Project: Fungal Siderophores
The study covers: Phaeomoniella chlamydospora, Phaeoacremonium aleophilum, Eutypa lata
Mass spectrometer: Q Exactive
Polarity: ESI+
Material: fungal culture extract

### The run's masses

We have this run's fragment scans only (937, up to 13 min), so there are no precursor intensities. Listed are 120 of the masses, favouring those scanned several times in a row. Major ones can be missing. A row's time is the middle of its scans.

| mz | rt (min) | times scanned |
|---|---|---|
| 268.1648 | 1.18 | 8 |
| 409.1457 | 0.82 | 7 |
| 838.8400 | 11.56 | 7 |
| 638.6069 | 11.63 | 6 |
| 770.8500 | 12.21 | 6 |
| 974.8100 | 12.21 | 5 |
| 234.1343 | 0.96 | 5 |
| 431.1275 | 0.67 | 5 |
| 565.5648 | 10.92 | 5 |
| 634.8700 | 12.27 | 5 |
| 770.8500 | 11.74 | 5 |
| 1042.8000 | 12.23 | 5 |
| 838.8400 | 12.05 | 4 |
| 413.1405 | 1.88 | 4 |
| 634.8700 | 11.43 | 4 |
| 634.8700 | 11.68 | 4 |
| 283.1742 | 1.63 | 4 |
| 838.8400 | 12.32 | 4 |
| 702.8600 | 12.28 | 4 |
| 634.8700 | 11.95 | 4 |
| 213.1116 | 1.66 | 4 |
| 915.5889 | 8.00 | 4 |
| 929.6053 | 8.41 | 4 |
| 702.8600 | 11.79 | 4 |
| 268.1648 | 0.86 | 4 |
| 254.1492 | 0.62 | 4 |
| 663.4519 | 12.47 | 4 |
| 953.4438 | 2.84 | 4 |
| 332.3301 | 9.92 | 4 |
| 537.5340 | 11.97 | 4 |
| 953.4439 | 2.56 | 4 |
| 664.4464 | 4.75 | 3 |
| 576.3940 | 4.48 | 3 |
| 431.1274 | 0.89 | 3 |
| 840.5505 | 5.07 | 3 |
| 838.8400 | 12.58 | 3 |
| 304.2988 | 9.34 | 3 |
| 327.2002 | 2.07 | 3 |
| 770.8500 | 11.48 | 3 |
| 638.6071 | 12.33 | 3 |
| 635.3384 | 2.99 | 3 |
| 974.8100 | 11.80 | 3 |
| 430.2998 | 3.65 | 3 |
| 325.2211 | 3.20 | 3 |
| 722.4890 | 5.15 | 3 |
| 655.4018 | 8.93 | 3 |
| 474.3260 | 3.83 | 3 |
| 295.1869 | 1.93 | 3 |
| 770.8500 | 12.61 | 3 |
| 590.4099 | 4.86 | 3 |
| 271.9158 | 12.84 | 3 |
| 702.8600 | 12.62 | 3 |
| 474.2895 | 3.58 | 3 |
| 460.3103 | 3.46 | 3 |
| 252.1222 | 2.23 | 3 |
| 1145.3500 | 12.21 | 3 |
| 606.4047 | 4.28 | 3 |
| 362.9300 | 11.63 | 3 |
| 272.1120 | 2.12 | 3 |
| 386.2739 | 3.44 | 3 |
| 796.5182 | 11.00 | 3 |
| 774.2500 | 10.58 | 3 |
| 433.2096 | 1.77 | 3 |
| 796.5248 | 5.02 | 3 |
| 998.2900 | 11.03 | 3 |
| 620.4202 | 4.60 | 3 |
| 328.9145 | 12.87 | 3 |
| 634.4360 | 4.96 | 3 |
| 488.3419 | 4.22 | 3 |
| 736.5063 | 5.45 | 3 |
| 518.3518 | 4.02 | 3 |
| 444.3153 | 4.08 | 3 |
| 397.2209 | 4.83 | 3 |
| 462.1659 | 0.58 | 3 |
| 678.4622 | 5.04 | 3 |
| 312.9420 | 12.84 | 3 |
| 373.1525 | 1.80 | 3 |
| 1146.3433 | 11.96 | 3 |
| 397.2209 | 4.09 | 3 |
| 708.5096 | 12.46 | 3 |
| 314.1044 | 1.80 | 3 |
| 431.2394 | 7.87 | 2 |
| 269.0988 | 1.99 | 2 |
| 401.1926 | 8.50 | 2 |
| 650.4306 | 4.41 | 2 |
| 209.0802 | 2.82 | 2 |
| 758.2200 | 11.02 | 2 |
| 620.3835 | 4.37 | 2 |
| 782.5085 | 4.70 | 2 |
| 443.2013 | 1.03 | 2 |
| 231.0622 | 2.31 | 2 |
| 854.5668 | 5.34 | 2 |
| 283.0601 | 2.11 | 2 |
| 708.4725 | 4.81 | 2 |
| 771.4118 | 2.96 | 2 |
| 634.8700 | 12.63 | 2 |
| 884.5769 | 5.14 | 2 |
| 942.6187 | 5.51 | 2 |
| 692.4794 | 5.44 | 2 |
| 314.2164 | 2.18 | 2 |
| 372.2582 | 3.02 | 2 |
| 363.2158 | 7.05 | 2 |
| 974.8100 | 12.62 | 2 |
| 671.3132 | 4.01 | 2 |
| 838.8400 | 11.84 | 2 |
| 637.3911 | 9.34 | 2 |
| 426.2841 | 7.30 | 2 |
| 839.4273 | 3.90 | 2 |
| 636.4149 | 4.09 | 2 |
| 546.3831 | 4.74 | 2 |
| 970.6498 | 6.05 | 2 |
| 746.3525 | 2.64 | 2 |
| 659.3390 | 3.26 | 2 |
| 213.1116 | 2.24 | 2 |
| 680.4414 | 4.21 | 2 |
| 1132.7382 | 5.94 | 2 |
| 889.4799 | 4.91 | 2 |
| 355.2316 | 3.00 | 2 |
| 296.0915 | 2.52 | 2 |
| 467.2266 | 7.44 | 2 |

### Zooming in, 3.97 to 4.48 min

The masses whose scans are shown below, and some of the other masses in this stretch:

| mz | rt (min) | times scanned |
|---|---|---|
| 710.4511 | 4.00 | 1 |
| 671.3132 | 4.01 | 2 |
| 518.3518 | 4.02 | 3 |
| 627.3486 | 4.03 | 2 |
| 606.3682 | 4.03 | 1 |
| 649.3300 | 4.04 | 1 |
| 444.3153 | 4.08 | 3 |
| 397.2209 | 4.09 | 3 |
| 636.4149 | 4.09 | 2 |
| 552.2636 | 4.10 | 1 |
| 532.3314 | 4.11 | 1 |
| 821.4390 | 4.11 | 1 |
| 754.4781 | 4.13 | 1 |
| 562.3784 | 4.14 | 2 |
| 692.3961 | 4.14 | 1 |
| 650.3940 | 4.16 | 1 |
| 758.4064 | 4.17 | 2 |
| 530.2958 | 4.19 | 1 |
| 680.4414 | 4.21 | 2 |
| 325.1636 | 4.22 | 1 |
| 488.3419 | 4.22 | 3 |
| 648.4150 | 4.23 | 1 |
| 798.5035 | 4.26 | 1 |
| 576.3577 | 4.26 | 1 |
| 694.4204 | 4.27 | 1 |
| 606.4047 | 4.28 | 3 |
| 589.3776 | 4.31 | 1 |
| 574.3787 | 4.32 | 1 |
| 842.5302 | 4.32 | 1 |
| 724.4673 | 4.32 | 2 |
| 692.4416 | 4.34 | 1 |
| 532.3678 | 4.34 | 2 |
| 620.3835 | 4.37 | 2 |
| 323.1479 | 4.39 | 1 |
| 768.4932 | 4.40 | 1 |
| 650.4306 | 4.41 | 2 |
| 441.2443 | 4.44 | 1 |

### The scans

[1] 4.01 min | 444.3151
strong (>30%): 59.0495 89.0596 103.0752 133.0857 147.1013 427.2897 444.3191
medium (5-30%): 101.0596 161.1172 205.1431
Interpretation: Likely formula C20H42O9 ([M+NH4]+, ion C20H46NO9+). Confidence 0.92.
Peak assignments:
444.3191 = precursor
427.2897 = C20H43O9+ (loss of NH3)
205.1431 = C10H21O4+
161.1172 = C8H17O3+
147.1013 = C7H15O3+
133.0857 = C6H13O3+
103.0752 = C5H11O2+
101.0596 = C5H9O2+
89.0596 = C4H9O2+
59.0495 = C3H7O+

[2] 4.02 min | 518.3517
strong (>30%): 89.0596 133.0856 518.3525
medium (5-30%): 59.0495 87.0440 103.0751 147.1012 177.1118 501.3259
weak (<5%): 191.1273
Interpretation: Likely formula C23H48O11 ([M+NH4]+, ion C23H52NO11+). Confidence 0.96.
Peak assignments:
518.3525 = precursor
501.3259 = C23H49O11+ (loss of NH3)
191.1273 = C9H19O4+
177.1118 = C8H17O4+
147.1012 = C7H15O3+
133.0856 = C6H13O3+
103.0751 = C5H11O2+
89.0596 = C4H9O2+
87.0440 = C4H7O2+
59.0495 = C3H7O+

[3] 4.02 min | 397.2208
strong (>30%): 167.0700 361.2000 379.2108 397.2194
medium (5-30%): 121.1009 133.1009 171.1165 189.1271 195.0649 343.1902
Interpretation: The ion is C21H33O7+. Confidence 0.92.
Peak assignments:
397.2194 = precursor
379.2108 = C21H31O6+ (loss of H2O)
361.2000 = C21H29O5+ (loss of 2 H2O)
343.1902 = C21H27O4+ (loss of 3 H2O)
195.0649 = C10H11O4+
189.1271 = C13H17O+
171.1165 = C13H15+
167.0700 = C9H11O3+
133.1009 = C10H13+
121.1009 = C9H13+

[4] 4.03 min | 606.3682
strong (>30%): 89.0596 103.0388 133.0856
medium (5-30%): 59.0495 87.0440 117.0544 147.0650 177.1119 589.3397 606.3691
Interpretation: Likely formula C26H52O14 ([M+NH4]+, ion C26H56NO14+). Confidence 0.98.
Peak assignments:
606.3691 = precursor
177.1119 = C8H17O4+
147.0650 = C6H11O4+
133.0856 = C6H13O3+
117.0544 = C5H9O3+
103.0388 = C4H7O3+
89.0596 = C4H9O2+
87.0440 = C4H7O2+
59.0495 = C3H7O+
Possible structures for C26H52O14 [M+NH4]+ (probability):
CCOC(=O)COCCOCCOCCOCCOCCOCCOCCOCCOCCOCCOCCO (in silico) (11%)
COC(=O)CCOCCOCCOCCOCCOCCOCCOCCOCCOCCOCCOCCO (6%)
not listed (83%)

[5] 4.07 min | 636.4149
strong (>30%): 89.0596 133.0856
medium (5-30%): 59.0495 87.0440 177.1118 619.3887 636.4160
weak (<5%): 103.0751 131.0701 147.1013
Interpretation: Likely formula C28H58O14 ([M+NH4]+, ion C28H62NO14+). Confidence 0.92.
Peak assignments:
636.4160 = precursor
619.3887 = C28H59O14+ (loss of NH3)
177.1118 = C8H17O4+
147.1013 = C7H15O3+
133.0856 = C6H13O3+
131.0701 = C6H11O3+
89.0596 = C4H9O2+
87.0440 = C4H7O2+
59.0495 = C3H7O+
Possible structures for C28H58O14 [M+NH4]+ (probability):
CCOCCOCCOCCOCCOCCOCCOCCOCCOCCOCCOCCOCCOCCO (19%)
OCCOCCOCCOCCOCCOCCOCCCCOCCOCCOCCOCCOCCOCCO (in silico) (13%)
not listed (68%)

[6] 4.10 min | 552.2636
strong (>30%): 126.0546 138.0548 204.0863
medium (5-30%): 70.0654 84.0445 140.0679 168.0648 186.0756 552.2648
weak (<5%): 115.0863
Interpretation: The ion is C24H42NO13+. Confidence 0.93.
Peak assignments:
552.2648 = precursor
204.0863 = C8H14NO5+
186.0756 = C8H12NO4+
168.0648 = C8H10NO3+
138.0548 = C7H8NO2+
126.0546 = C6H8NO2+
84.0445 = C4H6NO+
70.0654 = C4H8N+

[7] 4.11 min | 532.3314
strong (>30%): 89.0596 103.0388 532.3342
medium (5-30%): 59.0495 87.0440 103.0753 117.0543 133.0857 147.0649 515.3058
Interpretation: Likely formula C23H46O12 ([M+NH4]+, ion C23H50NO12+). Confidence 1.00.
Peak assignments:
532.3342 = precursor
515.3058 = C23H47O12+ (loss of NH3)
147.0649 = C6H11O4+
133.0857 = C6H13O3+
117.0543 = C5H9O3+
103.0753 = C5H11O2+
103.0388 = C4H7O3+
89.0596 = C4H9O2+
87.0440 = C4H7O2+
59.0495 = C3H7O+

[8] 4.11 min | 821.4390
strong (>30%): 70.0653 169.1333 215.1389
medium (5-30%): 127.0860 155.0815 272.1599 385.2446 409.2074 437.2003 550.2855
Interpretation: Likely formula C38H60N8O12 ([M+H]+, ion C38H61N8O12+). Confidence 0.97. Likely class: Polypeptides.
Peak assignments:
272.1599 = C12H22N3O4+
215.1389 = C10H19N2O3+
169.1333 = C9H17N2O+
155.0815 = C7H11N2O2+
127.0860 = C6H11N2O+
70.0653 = C4H8N+
Possible structures for C38H60N8O12 [M+H]+ (probability):
CC(C)CC(NC(=O)C(NC(=O)C1CCCN1C(=O)C(CCC(=O)O)NC(=O)C1CCC(=O)N1)C(C)C)C(=O)NCC(=O)N1CCCC1C(=O)NC(C(=O)O)C(C)C (in silico) (19%)
not listed (81%)

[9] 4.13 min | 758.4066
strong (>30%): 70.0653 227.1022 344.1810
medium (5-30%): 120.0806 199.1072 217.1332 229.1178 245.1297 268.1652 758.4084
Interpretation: Likely formula C37H55N7O10 ([M+H]+, ion C37H56N7O10+). Confidence 0.99. Likely class: Carboxylic acids and derivatives.
Peak assignments:
758.4084 = precursor
344.1810 = C15H26N3O6+
268.1652 = C13H22N3O3+
229.1178 = C10H17N2O4+
227.1022 = C10H15N2O4+
217.1332 = C13H17N2O+
199.1072 = C9H15N2O3+
120.0806 = C8H10N+
70.0653 = C4H8N+
Possible structures for C37H55N7O10 [M+H]+ (probability):
CC(NC(=O)C(N)C(C)C)C(=O)N1CCCC1C(=O)NC(Cc1ccccc1)C(=O)N1CCCC1C(=O)NC(CCC(=O)O)C(=O)NC(C(=O)O)C(C)C (in silico) (19%)
not listed (81%)

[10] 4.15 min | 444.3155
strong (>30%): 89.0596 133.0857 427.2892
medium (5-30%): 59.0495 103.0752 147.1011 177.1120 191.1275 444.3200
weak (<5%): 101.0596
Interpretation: Likely formula C20H42O9 ([M+NH4]+, ion C20H46NO9+). Confidence 0.94.
Peak assignments:
444.3200 = precursor
427.2892 = C20H43O9+ (loss of NH3)
191.1275 = C9H19O4+
177.1120 = C8H17O4+
147.1011 = C7H15O3+
133.0857 = C6H13O3+
103.0752 = C5H11O2+
89.0596 = C4H9O2+
59.0495 = C3H7O+

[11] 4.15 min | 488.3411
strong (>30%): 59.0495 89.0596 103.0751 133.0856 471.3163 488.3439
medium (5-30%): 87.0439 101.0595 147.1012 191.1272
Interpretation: Likely formula C22H46O10 ([M+NH4]+, ion C22H50NO10+). Confidence 0.97. Likely class: Organooxygen compounds.
Peak assignments:
488.3439 = precursor
471.3163 = C22H47O10+ (loss of NH3)
191.1272 = C9H19O4+
147.1012 = C7H15O3+
133.0856 = C6H13O3+
103.0751 = C5H11O2+
101.0595 = C5H9O2+
89.0596 = C4H9O2+
87.0439 = C4H7O2+
59.0495 = C3H7O+
Possible structures for C22H46O10 [M+NH4]+ (probability):
CCCOCCOCCOCCOCCOCCOCCOCCOCCOCCOC (28%)
COCCOCCOCCOCCOCCOCCOCCOCCOCCOC(C)C (11%)
not listed (61%)

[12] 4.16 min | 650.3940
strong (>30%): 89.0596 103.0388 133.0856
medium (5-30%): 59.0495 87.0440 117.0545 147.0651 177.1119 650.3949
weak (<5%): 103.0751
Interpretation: Likely formula C28H56O15 ([M+NH4]+, ion C28H60NO15+). Confidence 0.98. Likely class: Carboxylic acids and derivatives.
Peak assignments:
650.3949 = precursor
177.1119 = C8H17O4+
147.0651 = C6H11O4+
133.0856 = C6H13O3+
117.0545 = C5H9O3+
103.0751 = C5H11O2+
103.0388 = C4H7O3+
89.0596 = C4H9O2+
87.0440 = C4H7O2+
59.0495 = C3H7O+
Possible structures for C28H56O15 [M+NH4]+ (probability):
CCOC(=O)COCCOCCOCCOCCOCCOCCOCCOCCOCCOCCOCCOCCO (in silico) (6%)
COC(=O)CCOCCOCCOCCOCCOCCOCCOCCOCCOCCOCCOCCOCCO (4%)
not listed (90%)

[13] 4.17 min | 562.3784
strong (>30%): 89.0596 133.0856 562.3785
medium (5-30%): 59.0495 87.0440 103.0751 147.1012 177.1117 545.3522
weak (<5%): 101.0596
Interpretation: Likely formula C25H52O12 ([M+NH4]+, ion C25H56NO12+). Confidence 0.99.
Peak assignments:
562.3785 = precursor
545.3522 = C25H53O12+ (loss of NH3)
177.1117 = C8H17O4+
147.1012 = C7H15O3+
133.0856 = C6H13O3+
103.0751 = C5H11O2+
101.0596 = C5H9O2+
89.0596 = C4H9O2+
87.0440 = C4H7O2+
59.0495 = C3H7O+
Possible structures for C25H52O12 [M+NH4]+ (probability):
CC(C)OCCOCCOCCOCCOCCOCCOCCOCCOCCOCCOCCO (6%)
CCOCCOCCOCCOCCOCCOCCOCCOCCOCCOCCOCCOC (5%)
CC(COCCOCCOCCOCCOCCO)OCC(C)OCC(C)OCCOCCOCCO (in silico) (4%)
not listed (85%)

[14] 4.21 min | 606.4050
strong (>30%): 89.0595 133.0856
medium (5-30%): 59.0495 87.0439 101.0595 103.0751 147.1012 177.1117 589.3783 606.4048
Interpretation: Likely formula C27H56O13 ([M+NH4]+, ion C27H60NO13+). Confidence 0.99.
Peak assignments:
606.4048 = precursor
589.3783 = C27H57O13+ (loss of NH3)
177.1117 = C8H17O4+
147.1012 = C7H15O3+
133.0856 = C6H13O3+
103.0751 = C5H11O2+
101.0595 = C5H9O2+
89.0595 = C4H9O2+
87.0439 = C4H7O2+
59.0495 = C3H7O+

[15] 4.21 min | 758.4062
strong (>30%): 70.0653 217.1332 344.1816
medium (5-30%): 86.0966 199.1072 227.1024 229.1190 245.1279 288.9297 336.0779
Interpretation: The ion is C37H56N7O10+. Confidence 0.99. Likely class: Carboxylic acids and derivatives.
Peak assignments:
336.0779 = C9H14N5O9+
245.1279 = C14H17N2O2+
229.1190 = C11H13N6+
227.1024 = C10H15N2O4+
217.1332 = C13H17N2O+
199.1072 = C9H15N2O3+
86.0966 = C5H12N+
70.0653 = C4H8N+

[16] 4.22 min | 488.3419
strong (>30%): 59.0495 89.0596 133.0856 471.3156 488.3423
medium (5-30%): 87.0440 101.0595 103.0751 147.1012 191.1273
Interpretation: Likely formula C22H46O10 ([M+NH4]+, ion C22H50NO10+). Confidence 0.97.
Peak assignments:
488.3423 = precursor
471.3156 = C22H47O10+ (loss of NH3)
191.1273 = C9H19O4+
147.1012 = C7H15O3+
133.0856 = C6H13O3+
103.0751 = C5H11O2+
101.0595 = C5H9O2+
89.0596 = C4H9O2+
87.0440 = C4H7O2+
59.0495 = C3H7O+
Possible structures for C22H46O10 [M+NH4]+ (probability):
CCCOCCOCCOCCOCCOCCOCCOCCOCCOCCOC (28%)
COCCOCCOCCOCCOCCOCCOCCOCCOCCOC(C)C (11%)
not listed (61%)

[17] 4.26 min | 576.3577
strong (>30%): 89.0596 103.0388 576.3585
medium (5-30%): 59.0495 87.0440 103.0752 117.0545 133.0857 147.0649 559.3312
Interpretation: Likely formula C25H50O13 ([M+NH4]+, ion C25H54NO13+). Confidence 0.99.
Peak assignments:
576.3585 = precursor
559.3312 = C25H51O13+ (loss of NH3)
147.0649 = C6H11O4+
133.0857 = C6H13O3+
117.0545 = C5H9O3+
103.0752 = C5H11O2+
103.0388 = C4H7O3+
89.0596 = C4H9O2+
87.0440 = C4H7O2+
59.0495 = C3H7O+

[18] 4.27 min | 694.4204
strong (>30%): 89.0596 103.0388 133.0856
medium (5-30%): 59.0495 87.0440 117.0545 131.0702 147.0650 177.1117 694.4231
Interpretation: Likely formula C30H60O16 ([M+NH4]+, ion C30H64NO16+). Confidence 0.97. Likely class: Carboxylic acids and derivatives.
Peak assignments:
694.4231 = precursor
177.1117 = C8H17O4+
147.0650 = C6H11O4+
133.0856 = C6H13O3+
131.0702 = C6H11O3+
117.0545 = C5H9O3+
103.0388 = C4H7O3+
89.0596 = C4H9O2+
87.0440 = C4H7O2+
59.0495 = C3H7O+
Possible structures for C30H60O16 [M+NH4]+ (probability):
CCOC(=O)COCCOCCOCCOCCOCCOCCOCCOCCOCCOCCOCCOCCOCCO (in silico) (11%)
COCCOCCOCCOCCOCCOCCOCCOCCOCCOCCOCCOCCOCCOCC(=O)OC (4%)
not listed (85%)

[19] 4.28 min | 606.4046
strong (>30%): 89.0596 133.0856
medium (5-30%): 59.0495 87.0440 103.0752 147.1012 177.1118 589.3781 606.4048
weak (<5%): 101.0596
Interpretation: Likely formula C27H56O13 ([M+NH4]+, ion C27H60NO13+). Confidence 0.99. Likely class: Organooxygen compounds.
Peak assignments:
606.4048 = precursor
589.3781 = C27H57O13+ (loss of NH3)
177.1118 = C8H17O4+
147.1012 = C7H15O3+
133.0856 = C6H13O3+
103.0752 = C5H11O2+
89.0596 = C4H9O2+
87.0440 = C4H7O2+
59.0495 = C3H7O+

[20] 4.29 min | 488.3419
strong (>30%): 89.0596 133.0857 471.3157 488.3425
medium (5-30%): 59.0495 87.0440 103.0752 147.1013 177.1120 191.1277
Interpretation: Likely formula C22H46O10 ([M+NH4]+, ion C22H50NO10+). Confidence 0.97.
Peak assignments:
488.3425 = precursor
471.3157 = C22H47O10+ (loss of NH3)
191.1277 = C9H19O4+
177.1120 = C8H17O4+
147.1013 = C7H15O3+
133.0857 = C6H13O3+
103.0752 = C5H11O2+
89.0596 = C4H9O2+
87.0440 = C4H7O2+
59.0495 = C3H7O+
Possible structures for C22H46O10 [M+NH4]+ (probability):
CCCOCCOCCOCCOCCOCCOCCOCCOCCOCCOC (28%)
COCCOCCOCCOCCOCCOCCOCCOCCOCCOC(C)C (11%)
not listed (61%)

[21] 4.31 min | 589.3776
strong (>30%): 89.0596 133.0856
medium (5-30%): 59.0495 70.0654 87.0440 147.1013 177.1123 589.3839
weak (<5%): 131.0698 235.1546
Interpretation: Elutes with scan 14, and together they fit one molecule, C27H56O13, as [M+NH4]+ there and [M+H]+ here. The ion is then C27H57O13+.
Peak assignments:
589.3839 = precursor
177.1123 = C8H17O4+
147.1013 = C7H15O3+
133.0856 = C6H13O3+
89.0596 = C4H9O2+
87.0440 = C4H7O2+
59.0495 = C3H7O+

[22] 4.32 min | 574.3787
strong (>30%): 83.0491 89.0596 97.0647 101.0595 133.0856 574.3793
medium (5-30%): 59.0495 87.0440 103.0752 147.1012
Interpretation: Tentative composition C26H56NO12+. Confidence 0.55.
Peak assignments:
574.3793 = precursor
147.1012 = C7H15O3+
133.0856 = C6H13O3+
103.0752 = C5H11O2+
101.0595 = C5H9O2+
97.0647 = C6H9O+
89.0596 = C4H9O2+
87.0440 = C4H7O2+
83.0491 = C5H7O+
59.0495 = C3H7O+

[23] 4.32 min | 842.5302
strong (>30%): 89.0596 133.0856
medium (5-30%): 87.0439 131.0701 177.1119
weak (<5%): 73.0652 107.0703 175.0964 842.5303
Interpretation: Tentative composition C37H80NO19+. Confidence 0.54.
Peak assignments:
842.5303 = precursor
177.1119 = C8H17O4+
133.0856 = C6H13O3+
131.0701 = C6H11O3+
89.0596 = C4H9O2+
87.0439 = C4H7O2+

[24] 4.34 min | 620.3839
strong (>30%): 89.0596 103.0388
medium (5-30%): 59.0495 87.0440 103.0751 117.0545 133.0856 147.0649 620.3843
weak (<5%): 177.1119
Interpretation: Likely formula C27H54O14 ([M+NH4]+, ion C27H58NO14+). Confidence 0.99.
Peak assignments:
620.3843 = precursor
177.1119 = C8H17O4+
147.0649 = C6H11O4+
133.0856 = C6H13O3+
117.0545 = C5H9O3+
103.0751 = C5H11O2+
103.0388 = C4H7O3+
89.0596 = C4H9O2+
87.0440 = C4H7O2+
59.0495 = C3H7O+

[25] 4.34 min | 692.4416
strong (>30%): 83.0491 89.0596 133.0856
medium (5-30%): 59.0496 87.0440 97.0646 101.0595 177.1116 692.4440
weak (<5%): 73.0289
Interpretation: Likely formula C31H62O15 ([M+NH4]+, ion C31H66NO15+). Confidence 0.92.
Peak assignments:
692.4440 = precursor
177.1116 = C8H17O4+
133.0856 = C6H13O3+
101.0595 = C5H9O2+
97.0646 = C6H9O+
89.0596 = C4H9O2+
87.0440 = C4H7O2+
83.0491 = C5H7O+
73.0289 = C3H5O2+
59.0496 = C3H7O+
Possible structures for C31H62O15 [M+NH4]+ (probability):
C=CCOCCOCCOCCOCCOCCOCCOCCOCCOCCOCCOCCOCCOCCOCCO (25%)
CC(C)(C)OC(=O)CCOCCOCCOCCOCCOCCOCCOCCOCCOCCOCCOCCOCCO (20%)
COC(=O)CCOCCOCCOCCOCCOCCOCCOCCOCCOCCOCCOCCOCCOC(C)C (5%)
not listed (50%)

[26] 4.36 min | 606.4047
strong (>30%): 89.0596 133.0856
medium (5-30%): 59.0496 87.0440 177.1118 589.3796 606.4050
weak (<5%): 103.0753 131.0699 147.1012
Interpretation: Likely formula C27H56O13 ([M+NH4]+, ion C27H60NO13+). Confidence 0.99.
Peak assignments:
606.4050 = precursor
589.3796 = C27H57O13+ (loss of NH3)
177.1118 = C8H17O4+
133.0856 = C6H13O3+
89.0596 = C4H9O2+
87.0440 = C4H7O2+
59.0496 = C3H7O+

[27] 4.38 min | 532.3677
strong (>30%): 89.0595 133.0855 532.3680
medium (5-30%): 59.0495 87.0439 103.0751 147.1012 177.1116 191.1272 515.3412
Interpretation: Likely formula C24H50O11 ([M+NH4]+, ion C24H54NO11+). Confidence 0.89. Likely class: Organooxygen compounds.
Peak assignments:
532.3680 = precursor
515.3412 = C24H51O11+ (loss of NH3)
191.1272 = C9H19O4+
177.1116 = C8H17O4+
147.1012 = C7H15O3+
133.0855 = C6H13O3+
103.0751 = C5H11O2+
89.0595 = C4H9O2+
87.0439 = C4H7O2+
59.0495 = C3H7O+
Possible structures for C24H50O11 [M+NH4]+ (probability):
COCCOCCOCCOCCOCCOCCOCCOCCOCCOCCOC(C)C (17%)
not listed (83%)

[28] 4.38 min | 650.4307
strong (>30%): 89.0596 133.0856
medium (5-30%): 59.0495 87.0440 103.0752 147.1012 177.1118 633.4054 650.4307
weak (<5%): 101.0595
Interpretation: Likely formula C29H60O14 ([M+NH4]+, ion C29H64NO14+). Confidence 0.92.
Peak assignments:
650.4307 = precursor
633.4054 = C29H61O14+ (loss of NH3)
177.1118 = C8H17O4+
147.1012 = C7H15O3+
133.0856 = C6H13O3+
103.0752 = C5H11O2+
89.0596 = C4H9O2+
87.0440 = C4H7O2+
59.0495 = C3H7O+

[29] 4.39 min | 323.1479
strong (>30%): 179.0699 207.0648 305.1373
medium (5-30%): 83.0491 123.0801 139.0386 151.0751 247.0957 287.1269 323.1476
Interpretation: The ion is C17H23O6+. Confidence 1.00.
Peak assignments:
323.1476 = precursor
305.1373 = C17H21O5+ (loss of H2O)
287.1269 = C17H19O4+ (loss of 2 H2O)
247.0957 = C14H15O4+ (loss of C3H8O2)
207.0648 = C11H11O4+ (loss of C6H12O2)
179.0699 = C10H11O3+ (loss of C7H12O3)
151.0751 = C9H11O2+ (loss of C8H12O4)
139.0386 = C7H7O3+ (loss of C10H16O3)
123.0801 = C8H11O+
83.0491 = C5H7O+

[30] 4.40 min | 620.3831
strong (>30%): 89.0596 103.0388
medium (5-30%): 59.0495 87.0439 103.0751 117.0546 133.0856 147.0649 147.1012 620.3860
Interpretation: Likely formula C27H54O14 ([M+NH4]+, ion C27H58NO14+). Confidence 0.99.
Peak assignments:
620.3860 = precursor
147.1012 = C7H15O3+
147.0649 = C6H11O4+
133.0856 = C6H13O3+
117.0546 = C5H9O3+
103.0751 = C5H11O2+
103.0388 = C4H7O3+
89.0596 = C4H9O2+
87.0439 = C4H7O2+
59.0495 = C3H7O+

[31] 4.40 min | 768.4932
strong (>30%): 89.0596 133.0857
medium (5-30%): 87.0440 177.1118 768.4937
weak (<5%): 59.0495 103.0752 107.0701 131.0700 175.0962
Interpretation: Likely formula C34H70O17 ([M+NH4]+, ion C34H74NO17+). Confidence 0.90.
Peak assignments:
768.4937 = precursor
177.1118 = C8H17O4+
133.0857 = C6H13O3+
131.0700 = C6H11O3+
89.0596 = C4H9O2+
87.0440 = C4H7O2+
59.0495 = C3H7O+
Possible structures for C34H70O17 [M+NH4]+ (probability):
CCC(CO)(COCCOCCOCCOCCOCCOCCOCCO)COCCOCCOCCOCCOCCOCCOCCO (in silico) (7%)
CCC(COCCOCCOCCOCCO)(COCCOCCOCCOCCOCCO)COCCOCCOCCOCCOCCO (in silico) (4%)
not listed (89%)

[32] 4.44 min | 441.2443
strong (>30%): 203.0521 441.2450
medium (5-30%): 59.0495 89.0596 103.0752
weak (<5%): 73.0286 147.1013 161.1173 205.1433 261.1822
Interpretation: Tentative composition C21H38NaO8+. Confidence 0.55.
Peak assignments:
441.2450 = precursor
261.1822 = C15H26NaO2+ (loss of C6H12O6)
203.0521 = C6H12NaO6+
161.1173 = C8H17O3+
147.1013 = C7H15O3+
103.0752 = C5H11O2+
89.0596 = C4H9O2+
73.0286 = C3H5O2+
59.0495 = C3H7O+

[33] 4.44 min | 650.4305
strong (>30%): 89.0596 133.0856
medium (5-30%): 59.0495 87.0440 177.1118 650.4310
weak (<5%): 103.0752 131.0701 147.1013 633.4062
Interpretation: Likely formula C29H60O14 ([M+NH4]+, ion C29H64NO14+). Confidence 0.92.
Peak assignments:
650.4310 = precursor
633.4062 = C29H61O14+ (loss of NH3)
177.1118 = C8H17O4+
133.0856 = C6H13O3+
131.0701 = C6H11O3+
103.0752 = C5H11O2+
89.0596 = C4H9O2+
87.0440 = C4H7O2+
59.0495 = C3H7O+

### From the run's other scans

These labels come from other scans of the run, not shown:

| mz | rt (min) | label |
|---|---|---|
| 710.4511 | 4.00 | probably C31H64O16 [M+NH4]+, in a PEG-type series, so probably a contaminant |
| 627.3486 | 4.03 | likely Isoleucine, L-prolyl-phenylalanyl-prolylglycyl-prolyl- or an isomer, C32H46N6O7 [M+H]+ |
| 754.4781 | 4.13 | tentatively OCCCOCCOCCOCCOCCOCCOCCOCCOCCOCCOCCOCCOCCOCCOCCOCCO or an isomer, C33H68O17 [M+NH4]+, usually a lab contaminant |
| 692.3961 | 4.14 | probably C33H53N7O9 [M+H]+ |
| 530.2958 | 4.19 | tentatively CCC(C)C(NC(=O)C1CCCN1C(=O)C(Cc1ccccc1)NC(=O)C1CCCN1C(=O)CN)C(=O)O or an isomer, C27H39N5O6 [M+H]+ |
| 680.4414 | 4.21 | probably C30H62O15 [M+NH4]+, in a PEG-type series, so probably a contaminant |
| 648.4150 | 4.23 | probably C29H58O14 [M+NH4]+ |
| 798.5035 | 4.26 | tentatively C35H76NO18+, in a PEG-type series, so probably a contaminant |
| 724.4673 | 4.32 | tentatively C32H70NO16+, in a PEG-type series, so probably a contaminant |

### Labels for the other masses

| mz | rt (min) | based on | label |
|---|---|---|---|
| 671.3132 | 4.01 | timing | probably [M+2Na-H]+ of the molecule that gives 627.3486 (C32H46N6O7) |
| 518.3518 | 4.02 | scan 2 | probably C23H48O11 [M+NH4]+, in a PEG-type series, so probably a contaminant |
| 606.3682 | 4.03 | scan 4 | probably C26H52O14 [M+NH4]+, in a PEG-type series, so probably a contaminant |
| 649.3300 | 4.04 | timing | probably [M+Na]+ of the molecule that gives 627.3486 (C32H46N6O7) |
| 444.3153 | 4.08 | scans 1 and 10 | probably C20H42O9 [M+NH4]+, in a PEG-type series, so probably a contaminant |
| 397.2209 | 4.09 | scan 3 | C21H33O7+ |
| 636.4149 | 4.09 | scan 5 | probably C28H58O14 [M+NH4]+, in a PEG-type series, so probably a contaminant |
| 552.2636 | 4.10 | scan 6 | C24H42NO13+ |
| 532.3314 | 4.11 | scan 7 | probably C23H46O12 [M+NH4]+, in a PEG-type series, so probably a contaminant |
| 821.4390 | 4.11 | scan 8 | probably C38H60N8O12 [M+H]+ |
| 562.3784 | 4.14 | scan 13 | probably C25H52O12 [M+NH4]+, in a PEG-type series, so probably a contaminant |
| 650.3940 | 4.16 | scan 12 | probably C28H56O15 [M+NH4]+, in a PEG-type series, so probably a contaminant |
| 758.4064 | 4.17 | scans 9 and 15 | probably C37H55N7O10 [M+H]+ |
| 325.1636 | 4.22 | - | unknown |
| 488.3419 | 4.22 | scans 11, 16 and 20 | probably C22H46O10 [M+NH4]+, in a PEG-type series, so probably a contaminant |
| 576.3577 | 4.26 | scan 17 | probably C25H50O13 [M+NH4]+, in a PEG-type series, so probably a contaminant |
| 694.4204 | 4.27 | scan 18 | probably C30H60O16 [M+NH4]+, in a PEG-type series, so probably a contaminant |
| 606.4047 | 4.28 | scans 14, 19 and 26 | probably C27H56O13 [M+NH4]+, in a PEG-type series, so probably a contaminant |
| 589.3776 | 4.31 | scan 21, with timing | probably [M+H]+ of the molecule that gives 606.4047 (C27H56O13), in a PEG-type series, so probably a contaminant |
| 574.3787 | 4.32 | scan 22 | tentatively C26H56NO12+ |
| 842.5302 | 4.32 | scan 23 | tentatively C37H80NO19+, in a PEG-type series, so probably a contaminant |
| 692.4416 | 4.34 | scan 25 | probably C31H62O15 [M+NH4]+ |
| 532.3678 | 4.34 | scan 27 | probably C24H50O11 [M+NH4]+, in a PEG-type series, so probably a contaminant |
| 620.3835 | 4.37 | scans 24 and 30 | probably C27H54O14 [M+NH4]+, in a PEG-type series, so probably a contaminant |
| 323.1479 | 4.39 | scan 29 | C17H23O6+ |
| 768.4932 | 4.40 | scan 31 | probably C34H70O17 [M+NH4]+, in a PEG-type series, so probably a contaminant |
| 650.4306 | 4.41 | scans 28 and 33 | probably C29H60O14 [M+NH4]+, in a PEG-type series, so probably a contaminant |
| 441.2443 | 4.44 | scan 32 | tentatively C21H38NaO8+ |

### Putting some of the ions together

- At 4.03 min, 3 masses probably come from one molecule, likely Isoleucine, L-prolyl-phenylalanyl-prolylglycyl-prolyl- or an isomer (C32H46N6O7): 627.3486 [M+H]+, 649.3300 [M+Na]+ and 671.3132 [M+2Na-H]+.
- At 4.28 min, 2 masses probably come from one molecule, C27H56O13, in a PEG-type series, so probably a contaminant: 606.4047 [M+NH4]+ and 589.3776 [M+H]+.